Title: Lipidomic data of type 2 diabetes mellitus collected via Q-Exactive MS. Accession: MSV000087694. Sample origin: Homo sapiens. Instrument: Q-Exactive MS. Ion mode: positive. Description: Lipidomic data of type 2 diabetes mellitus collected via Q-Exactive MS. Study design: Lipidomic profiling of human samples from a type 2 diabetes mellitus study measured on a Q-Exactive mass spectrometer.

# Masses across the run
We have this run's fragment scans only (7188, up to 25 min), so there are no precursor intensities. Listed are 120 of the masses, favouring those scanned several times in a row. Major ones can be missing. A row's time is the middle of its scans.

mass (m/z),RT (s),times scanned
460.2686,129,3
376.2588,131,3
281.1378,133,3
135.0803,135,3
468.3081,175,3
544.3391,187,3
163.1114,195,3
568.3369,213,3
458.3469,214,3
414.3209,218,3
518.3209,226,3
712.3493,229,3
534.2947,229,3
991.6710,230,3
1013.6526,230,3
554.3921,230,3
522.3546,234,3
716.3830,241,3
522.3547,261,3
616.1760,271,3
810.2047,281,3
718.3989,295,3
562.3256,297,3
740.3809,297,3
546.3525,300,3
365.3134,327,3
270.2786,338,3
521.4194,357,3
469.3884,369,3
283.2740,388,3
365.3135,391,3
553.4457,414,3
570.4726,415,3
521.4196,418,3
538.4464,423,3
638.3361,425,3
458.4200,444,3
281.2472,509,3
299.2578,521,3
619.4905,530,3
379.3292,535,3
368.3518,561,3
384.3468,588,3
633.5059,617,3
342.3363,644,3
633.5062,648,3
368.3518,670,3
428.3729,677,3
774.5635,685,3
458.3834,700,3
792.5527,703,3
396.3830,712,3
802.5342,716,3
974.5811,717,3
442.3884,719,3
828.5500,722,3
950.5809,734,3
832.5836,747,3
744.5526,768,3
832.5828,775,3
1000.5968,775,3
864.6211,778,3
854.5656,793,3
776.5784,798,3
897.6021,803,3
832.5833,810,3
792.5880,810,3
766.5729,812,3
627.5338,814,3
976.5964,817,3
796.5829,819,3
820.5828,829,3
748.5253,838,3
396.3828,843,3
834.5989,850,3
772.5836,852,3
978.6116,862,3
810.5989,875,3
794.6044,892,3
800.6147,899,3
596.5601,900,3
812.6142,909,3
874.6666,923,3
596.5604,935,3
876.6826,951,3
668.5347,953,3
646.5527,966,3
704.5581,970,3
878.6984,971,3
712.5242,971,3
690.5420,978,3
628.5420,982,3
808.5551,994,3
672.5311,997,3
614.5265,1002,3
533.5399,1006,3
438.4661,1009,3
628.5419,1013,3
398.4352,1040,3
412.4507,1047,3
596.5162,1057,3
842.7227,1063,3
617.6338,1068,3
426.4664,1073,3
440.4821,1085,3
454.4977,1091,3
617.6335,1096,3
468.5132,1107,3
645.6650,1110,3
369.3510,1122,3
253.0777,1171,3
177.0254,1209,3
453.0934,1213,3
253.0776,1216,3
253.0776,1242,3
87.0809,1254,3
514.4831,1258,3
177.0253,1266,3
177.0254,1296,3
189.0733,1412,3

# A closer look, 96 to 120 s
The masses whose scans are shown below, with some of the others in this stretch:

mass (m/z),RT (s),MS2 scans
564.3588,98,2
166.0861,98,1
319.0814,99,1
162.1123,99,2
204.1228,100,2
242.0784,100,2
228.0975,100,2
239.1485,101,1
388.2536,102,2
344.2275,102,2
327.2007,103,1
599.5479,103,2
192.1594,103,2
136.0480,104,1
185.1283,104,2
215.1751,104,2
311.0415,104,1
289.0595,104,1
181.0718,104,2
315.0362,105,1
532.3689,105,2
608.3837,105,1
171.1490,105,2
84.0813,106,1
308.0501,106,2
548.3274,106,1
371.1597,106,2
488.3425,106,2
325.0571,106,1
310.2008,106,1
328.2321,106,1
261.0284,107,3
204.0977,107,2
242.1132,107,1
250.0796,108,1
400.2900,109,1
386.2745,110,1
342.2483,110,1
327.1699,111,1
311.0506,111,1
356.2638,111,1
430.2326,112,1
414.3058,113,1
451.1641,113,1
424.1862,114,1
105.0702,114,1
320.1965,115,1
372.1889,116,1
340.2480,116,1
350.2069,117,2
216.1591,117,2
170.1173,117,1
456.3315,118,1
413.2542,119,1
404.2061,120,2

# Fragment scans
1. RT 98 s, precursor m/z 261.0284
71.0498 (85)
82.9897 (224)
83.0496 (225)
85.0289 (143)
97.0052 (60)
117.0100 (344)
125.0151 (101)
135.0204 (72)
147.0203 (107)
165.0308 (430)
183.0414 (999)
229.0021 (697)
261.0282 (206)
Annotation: Reads as calcium adduct ion (CaC8H13O7+). Estimated probability 0.67.

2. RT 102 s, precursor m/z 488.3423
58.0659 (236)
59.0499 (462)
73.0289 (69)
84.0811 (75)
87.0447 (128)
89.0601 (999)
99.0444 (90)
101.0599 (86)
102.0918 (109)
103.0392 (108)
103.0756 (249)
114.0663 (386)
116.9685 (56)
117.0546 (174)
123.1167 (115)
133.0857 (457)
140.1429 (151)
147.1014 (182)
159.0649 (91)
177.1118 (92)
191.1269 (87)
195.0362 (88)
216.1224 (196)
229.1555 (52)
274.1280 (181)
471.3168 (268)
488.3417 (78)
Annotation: The ion is C22H50NO10+. Estimated probability 0.92.
Fragment ions: 59.0499 = C3H7O+; 73.0289 = C3H5O2+; 87.0447 = C4H7O2+; 89.0601 = C4H9O2+; 99.0444 = C5H7O2+; 101.0599 = C5H9O2+; 103.0392 = C4H7O3+; 103.0756 = C5H11O2+; 117.0546 = C5H9O3+; 123.1167 = C9H15+; 133.0857 = C6H13O3+; 147.1014 = C7H15O3+; 159.0649 = C7H11O4+; 177.1118 = C8H17O4+; 471.3168 = C22H47O10+ (loss of NH3); 488.3417 = C22H50NO10+ precursor

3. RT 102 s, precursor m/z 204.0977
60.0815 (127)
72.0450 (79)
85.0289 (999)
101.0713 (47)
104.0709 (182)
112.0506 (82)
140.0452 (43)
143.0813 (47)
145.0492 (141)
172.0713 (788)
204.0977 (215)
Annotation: The ion is C7H14N3O4+. Estimated probability 0.94. Likely class: Carboxylic acids and derivatives.
Fragment ions: 60.0815 = C3H10N+; 72.0450 = C3H6NO+; 85.0289 = C4H5O2+; 101.0713 = C4H9N2O+; 104.0709 = C4H10NO2+; 112.0506 = C4H6N3O+ (loss of C3H8O3); 140.0452 = C5H6N3O2+; 143.0813 = C6H11N2O2+ (loss of CH3NO2); 145.0492 = C6H9O4+ (loss of CH5N3); 172.0713 = C6H10N3O3+ (loss of CH4O); 204.0977 = C7H14N3O4+ precursor

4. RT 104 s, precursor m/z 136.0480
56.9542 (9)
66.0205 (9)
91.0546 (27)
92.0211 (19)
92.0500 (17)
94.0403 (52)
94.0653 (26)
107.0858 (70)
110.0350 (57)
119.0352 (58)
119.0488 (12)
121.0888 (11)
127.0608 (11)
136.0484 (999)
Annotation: Ion formula probably C4H7N3NaO+. This scan alone may not settle the call.

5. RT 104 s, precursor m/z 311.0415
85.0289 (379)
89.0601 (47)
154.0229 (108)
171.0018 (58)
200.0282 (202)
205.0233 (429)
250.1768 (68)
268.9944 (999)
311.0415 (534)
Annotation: Mass differences fit C3H6 to 268.9944. Fragments with one fitting formula: 85.0289 C4H5O2+.

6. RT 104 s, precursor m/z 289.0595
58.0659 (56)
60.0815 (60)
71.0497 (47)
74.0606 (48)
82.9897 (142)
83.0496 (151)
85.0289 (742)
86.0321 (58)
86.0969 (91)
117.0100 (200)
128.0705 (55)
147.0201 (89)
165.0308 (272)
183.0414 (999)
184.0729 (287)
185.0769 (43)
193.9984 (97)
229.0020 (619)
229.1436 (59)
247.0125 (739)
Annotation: Mass differences fit C3H6 to 247.0125. Fragments with one fitting formula: 128.0705 C6H10NO2+, 86.0969 C5H12N+, 85.0289 C4H5O2+, 83.0496 C5H7O+. Commonly read as 85.0289 (the acylcarnitine marker), though other structures fit.

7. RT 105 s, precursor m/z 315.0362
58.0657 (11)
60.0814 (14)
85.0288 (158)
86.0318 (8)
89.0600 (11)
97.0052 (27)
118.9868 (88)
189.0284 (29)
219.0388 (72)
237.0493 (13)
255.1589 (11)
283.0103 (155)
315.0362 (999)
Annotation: Ion C7H18NaO8P2+, likely [M+Na]+ of C7H18O8P2; structure open. Estimated probability 0.86.
Fragment ions: 85.0288 = C4H5O2+; 89.0600 = C4H9O2+; 118.9868 = CH5NaO3P+; 189.0284 = C5H11NaO4P+; 219.0388 = C6H13NaO5P+ (loss of CH5O3P); 315.0362 = C7H18NaO8P2+ precursor

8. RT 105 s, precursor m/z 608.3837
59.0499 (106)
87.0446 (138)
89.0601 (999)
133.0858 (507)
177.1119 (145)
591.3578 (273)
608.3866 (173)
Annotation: Tentative: HO-PEG13-OH (C26H54O14, [M+NH4]+), OCCOCCOCCOCCOCCOCCOCCOCCOCCOCCOCCOCCOCCO, or a close isomer.
Fragment ions: 87.0446 = C4H7O2+; 89.0601 = C4H9O2+; 133.0858 = C6H13O3+; 177.1119 = C8H17O4+; 608.3866 = C26H58NO14+ precursor

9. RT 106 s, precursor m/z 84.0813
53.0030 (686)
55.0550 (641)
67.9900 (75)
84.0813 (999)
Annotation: Ion formula probably C5H10N+.

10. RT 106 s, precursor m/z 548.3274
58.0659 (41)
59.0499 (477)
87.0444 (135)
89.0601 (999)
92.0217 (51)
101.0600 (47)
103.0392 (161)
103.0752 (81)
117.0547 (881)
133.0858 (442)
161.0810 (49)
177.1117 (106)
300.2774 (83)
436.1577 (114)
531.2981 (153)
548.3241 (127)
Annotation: Likely COC(=O)COCCOCCOCCOCCOCCOCCOCCOCCOCCOCCO (C23H46O13, [M+NH4]+). Estimated probability 0.70. Likely class: Carboxylic acids and derivatives.
Fragment ions: 59.0499 = C3H7O+; 87.0444 = C4H7O2+; 89.0601 = C4H9O2+ from *CCOCCO; 101.0600 = C5H9O2+; 103.0392 = C4H7O3+; 103.0752 = C5H11O2+; 117.0547 = C5H9O3+; 133.0858 = C6H13O3+ from *CCOCCOCCO; 161.0810 = C7H13O4+; 177.1117 = C8H17O4+ from *CCOCCOCCOCCO; 548.3241 = C23H50NO13+ precursor
Possible structures for C23H46O13 [M+NH4]+ (probability): COC(=O)COCCOCCOCCOCCOCCOCCOCCOCCOCCOCCO: 0.70; O=C(O)CCOCCOCCOCCOCCOCCOCCOCCOCCOCCOCCO: 0.04; something else: 0.26

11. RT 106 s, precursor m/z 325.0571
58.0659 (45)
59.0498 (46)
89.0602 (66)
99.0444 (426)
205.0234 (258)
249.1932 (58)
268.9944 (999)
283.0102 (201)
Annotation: Mass differences fit C3H6 to 283.0102, C4H8 to 268.9944. Fragments with one fitting formula: 99.0444 C5H7O2+, 89.0602 C4H9O2+.

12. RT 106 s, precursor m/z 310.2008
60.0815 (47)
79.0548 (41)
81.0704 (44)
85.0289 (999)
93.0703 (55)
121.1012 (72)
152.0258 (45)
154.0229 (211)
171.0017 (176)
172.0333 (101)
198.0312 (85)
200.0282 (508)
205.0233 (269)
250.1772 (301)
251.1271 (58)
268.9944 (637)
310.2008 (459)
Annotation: CAR 10:3, C17H27NO4, [M+H]+; acylcarnitine by its class-specific fragments.
Fragment ions: 60.0815 = C3H10N+; 79.0548 = C6H7+; 81.0704 = C6H9+; 85.0289 = C4H5O2+; 93.0703 = C7H9+; 121.1012 = C9H13+; 310.2008 = C17H28NO4+ precursor

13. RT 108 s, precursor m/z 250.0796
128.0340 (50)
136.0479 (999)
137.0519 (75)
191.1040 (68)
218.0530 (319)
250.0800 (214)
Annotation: Ion formula probably C9H13N3NaO4+. Estimated probability 0.51.
Fragment ions: 128.0340 = C5H6NO3+; 136.0479 = C4H7N3NaO+; 250.0800 = C9H13N3NaO4+ precursor

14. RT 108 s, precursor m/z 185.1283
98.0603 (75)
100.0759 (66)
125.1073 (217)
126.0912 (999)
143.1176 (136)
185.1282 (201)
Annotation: Ion C9H17N2O2+, likely [M+H]+ of C9H16N2O2; structure open. Estimated probability 0.87.
Fragment ions: 98.0603 = C5H8NO+ (loss of C4H9NO); 100.0759 = C5H10NO+ (loss of C4H7NO); 125.1073 = C7H13N2+ (loss of C2H4O2); 126.0912 = C7H12NO+ (loss of C2H5NO); 143.1176 = C7H15N2O+ (loss of C2H2O); 185.1282 = C9H17N2O2+ precursor
Possible structures for C9H16N2O2 [M+H]+ (probability): N-[3-(2-oxopyrrolidin-1-yl)propyl]acetamide, CC(=O)NCCCN1CCCC1=O: 0.44; something else: 0.56

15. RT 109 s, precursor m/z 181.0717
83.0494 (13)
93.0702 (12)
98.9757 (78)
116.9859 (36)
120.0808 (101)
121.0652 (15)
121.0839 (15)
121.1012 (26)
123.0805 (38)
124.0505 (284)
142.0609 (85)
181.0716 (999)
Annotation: [M+H]+ of C7H8N4O2; best candidate, uncertain: Theophylline, Cn1c(=O)c2[nH]cnc2n(C)c1=O. Estimated probability 0.56.
Fragment ions: 83.0494 = C5H7O+ (loss of C2H2N4O); 124.0505 = C5H6N3O+ (loss of C2H3NO); 142.0609 = C5H8N3O2+ (loss of C2HN); 181.0716 = C7H9N4O2+ precursor
Possible structures for C7H8N4O2 [M+H]+ (probability): Theophylline, Cn1c(=O)c2[nH]cnc2n(C)c1=O: 0.56; Paraxanthine, Cn1c(O)nc2ncn(C)c2c1=O: 0.13; 1,9-dimethyl-3H-purine-2,6-dione, Cn1c(=O)[nH]c2c(ncn2C)c1=O: 0.05; something else: 0.26

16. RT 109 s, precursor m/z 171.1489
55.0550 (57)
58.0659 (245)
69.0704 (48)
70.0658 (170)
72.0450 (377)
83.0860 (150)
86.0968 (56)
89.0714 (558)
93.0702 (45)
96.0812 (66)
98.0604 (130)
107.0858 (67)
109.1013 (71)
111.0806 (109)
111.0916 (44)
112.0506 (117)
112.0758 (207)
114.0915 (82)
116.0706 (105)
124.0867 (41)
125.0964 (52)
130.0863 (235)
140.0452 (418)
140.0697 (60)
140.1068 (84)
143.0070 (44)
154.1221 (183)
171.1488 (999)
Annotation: Ion C9H19N2O+, likely [M+H]+ of C9H18N2O; structure open. Estimated probability 0.82.
Fragment ions: 55.0550 = C4H7+; 58.0659 = C3H8N+; 69.0704 = C5H9+; 70.0658 = C4H8N+; 72.0450 = C3H6NO+ (loss of C6H13N); 83.0860 = C6H11+ (loss of C3H8N2O); 86.0968 = C5H12N+ (loss of C4H7NO); 89.0714 = C3H9N2O+ (loss of C6H10); 93.0702 = C7H9+; 96.0812 = C6H10N+ (loss of C3H9NO); 98.0604 = C5H8NO+ (loss of C4H11N); 107.0858 = C8H11+; 109.1013 = C8H13+ (loss of CH6N2O); 111.0806 = C7H11O+ (loss of C2H8N2); 111.0916 = C6H11N2+ (loss of C3H8O); 112.0758 = C6H10NO+ (loss of C3H9N); 114.0915 = C6H12NO+ (loss of C3H7N); 125.0964 = C8H13O+ (loss of CH6N2); 140.1068 = C8H14NO+ (loss of CH5N); 154.1221 = C9H16NO+ (loss of NH3); 171.1488 = C9H19N2O+ precursor

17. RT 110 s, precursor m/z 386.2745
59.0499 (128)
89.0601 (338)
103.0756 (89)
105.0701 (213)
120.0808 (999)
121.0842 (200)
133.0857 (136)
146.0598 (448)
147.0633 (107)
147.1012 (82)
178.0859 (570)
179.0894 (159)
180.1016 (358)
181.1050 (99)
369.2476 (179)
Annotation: The ion is C17H40NO8+. Estimated probability 0.96. Likely class: Organooxygen compounds. This scan alone may not settle the call.
Fragment ions: 59.0499 = C3H7O+; 89.0601 = C4H9O2+; 103.0756 = C5H11O2+; 105.0701 = C8H9+; 133.0857 = C6H13O3+; 147.1012 = C7H15O3+; 178.0859 = C10H12NO2+; 180.1016 = C10H14NO2+

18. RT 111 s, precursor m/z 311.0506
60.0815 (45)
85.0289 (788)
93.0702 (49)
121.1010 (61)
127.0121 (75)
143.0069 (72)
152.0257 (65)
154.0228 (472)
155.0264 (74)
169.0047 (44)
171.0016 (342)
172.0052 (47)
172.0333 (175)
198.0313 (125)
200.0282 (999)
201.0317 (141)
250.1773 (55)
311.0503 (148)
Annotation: Formula candidates: C12H11N2O8+, score 0.68. The first would be C12H10N2O8 as [M+H]+. Fragments with one fitting formula: 85.0289 C4H5O2+. Commonly read as 85.0289 (the acylcarnitine marker), though other structures fit.

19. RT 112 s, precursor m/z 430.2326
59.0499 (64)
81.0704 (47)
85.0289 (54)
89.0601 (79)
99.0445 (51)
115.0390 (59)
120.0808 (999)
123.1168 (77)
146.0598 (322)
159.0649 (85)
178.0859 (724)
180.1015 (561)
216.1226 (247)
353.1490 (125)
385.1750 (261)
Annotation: Mass differences fit C2H7N to 385.1750. Fragments with one fitting formula: 123.1168 C9H15+, 120.0808 C8H10N+, 115.0390 C5H7O3+, 99.0445 C5H7O2+, 89.0601 C4H9O2+, 85.0289 C4H5O2+. Commonly read as 120.0808 (phenylalanine immonium), though other structures fit.

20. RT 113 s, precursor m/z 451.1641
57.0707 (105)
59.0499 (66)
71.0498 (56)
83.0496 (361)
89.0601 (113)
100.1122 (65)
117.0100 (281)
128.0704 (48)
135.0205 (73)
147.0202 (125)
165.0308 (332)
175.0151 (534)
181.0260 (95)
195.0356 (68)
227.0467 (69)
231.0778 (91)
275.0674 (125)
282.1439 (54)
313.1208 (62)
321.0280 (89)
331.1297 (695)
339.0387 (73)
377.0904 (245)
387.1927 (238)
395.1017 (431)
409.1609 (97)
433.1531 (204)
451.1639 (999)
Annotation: Ion formula probably C19H33O8P2+. Estimated probability 0.61.
Fragment ions: 57.0707 = C4H9+; 59.0499 = C3H7O+; 71.0498 = C4H7O+; 83.0496 = C5H7O+; 89.0601 = C4H9O2+; 135.0205 = C4H8O3P+; 147.0202 = C5H8O3P+; 165.0308 = C5H10O4P+; 175.0151 = C6H8O4P+; 181.0260 = C5H10O5P+; 227.0467 = C10H12O4P+; 231.0778 = C10H16O4P+; 313.1208 = C15H22O5P+; 395.1017 = C15H25O8P2+ (loss of C4H8); 451.1639 = C19H33O8P2+ precursor

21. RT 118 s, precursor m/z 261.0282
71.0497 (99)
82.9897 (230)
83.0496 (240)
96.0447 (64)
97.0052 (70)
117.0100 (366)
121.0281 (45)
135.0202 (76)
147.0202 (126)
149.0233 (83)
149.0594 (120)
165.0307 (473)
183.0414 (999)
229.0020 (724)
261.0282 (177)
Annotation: Reads as calcium adduct ion (CaC8H13O7+). Estimated probability 0.67.

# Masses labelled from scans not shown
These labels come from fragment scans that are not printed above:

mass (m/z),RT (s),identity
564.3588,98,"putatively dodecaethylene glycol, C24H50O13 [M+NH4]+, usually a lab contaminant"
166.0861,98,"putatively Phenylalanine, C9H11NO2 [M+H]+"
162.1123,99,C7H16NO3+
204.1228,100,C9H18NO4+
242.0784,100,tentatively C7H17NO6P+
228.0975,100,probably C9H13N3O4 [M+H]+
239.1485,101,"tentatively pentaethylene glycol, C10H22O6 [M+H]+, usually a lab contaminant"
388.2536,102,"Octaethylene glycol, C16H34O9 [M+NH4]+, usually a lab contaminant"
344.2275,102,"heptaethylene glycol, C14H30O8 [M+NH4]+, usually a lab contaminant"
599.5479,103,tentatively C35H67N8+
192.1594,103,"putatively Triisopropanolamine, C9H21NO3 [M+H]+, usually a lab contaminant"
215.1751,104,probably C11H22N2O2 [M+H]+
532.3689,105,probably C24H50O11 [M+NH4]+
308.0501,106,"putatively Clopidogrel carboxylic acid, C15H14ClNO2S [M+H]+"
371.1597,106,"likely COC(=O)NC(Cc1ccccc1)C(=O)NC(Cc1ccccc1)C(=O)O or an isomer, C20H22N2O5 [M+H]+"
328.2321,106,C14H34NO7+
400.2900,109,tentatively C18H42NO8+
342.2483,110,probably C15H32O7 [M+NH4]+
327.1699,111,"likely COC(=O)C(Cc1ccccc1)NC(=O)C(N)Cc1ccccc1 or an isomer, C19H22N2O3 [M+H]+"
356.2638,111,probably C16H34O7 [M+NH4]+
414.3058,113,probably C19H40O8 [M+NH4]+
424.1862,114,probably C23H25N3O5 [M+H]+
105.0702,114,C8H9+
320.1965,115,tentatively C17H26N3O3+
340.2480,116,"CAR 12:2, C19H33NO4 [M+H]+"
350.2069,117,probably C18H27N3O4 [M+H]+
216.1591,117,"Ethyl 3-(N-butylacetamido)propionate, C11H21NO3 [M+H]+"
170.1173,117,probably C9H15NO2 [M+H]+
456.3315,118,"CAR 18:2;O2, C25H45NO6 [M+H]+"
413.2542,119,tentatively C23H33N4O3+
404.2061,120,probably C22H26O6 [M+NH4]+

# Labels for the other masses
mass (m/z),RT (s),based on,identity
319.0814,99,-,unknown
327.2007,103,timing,"probably [M+H]+ of the molecule that gives 344.2275 (heptaethylene glycol), usually a lab contaminant"
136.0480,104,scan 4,tentatively C4H7N3NaO+
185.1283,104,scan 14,probably C9H16N2O2 [M+H]+
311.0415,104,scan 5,unknown
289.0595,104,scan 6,unknown
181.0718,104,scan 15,"tentatively Theophylline, C7H8N4O2 [M+H]+"
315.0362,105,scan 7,probably C7H18O8P2 [M+Na]+
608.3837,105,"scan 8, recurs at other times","tentatively HO-PEG13-OH or an isomer, C26H54O14 [M+NH4]+, usually a lab contaminant (perhaps background, or a peak's tail)"
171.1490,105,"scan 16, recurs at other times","probably C9H18N2O [M+H]+ (perhaps background, or a peak's tail)"
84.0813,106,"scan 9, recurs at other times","tentatively C5H10N+ (perhaps background, or a peak's tail)"
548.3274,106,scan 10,"likely COC(=O)COCCOCCOCCOCCOCCOCCOCCOCCOCCOCCO, C23H46O13 [M+NH4]+, usually a lab contaminant"
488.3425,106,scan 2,C22H50NO10+
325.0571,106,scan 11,unknown
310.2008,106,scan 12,"CAR 10:3, C17H27NO4 [M+H]+"
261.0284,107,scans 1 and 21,probably a calcium adduct ion
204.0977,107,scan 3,C7H14N3O4+
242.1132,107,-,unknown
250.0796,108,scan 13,tentatively C9H13N3NaO4+
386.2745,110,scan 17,probably C17H40NO8+
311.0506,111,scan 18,unknown
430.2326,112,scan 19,unknown
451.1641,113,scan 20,tentatively C19H33O8P2+
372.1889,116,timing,probably [M+Na]+ of the molecule that gives 350.2069 (C18H27N3O4)

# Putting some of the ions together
- At 102 s, 2 masses probably come from one molecule, heptaethylene glycol (C14H30O8), usually a lab contaminant: 344.2275 [M+NH4]+ and 327.2007 [M+H]+.
- At 117 s, 2 masses probably come from one molecule, C18H27N3O4: 350.2069 [M+H]+ and 372.1889 [M+Na]+.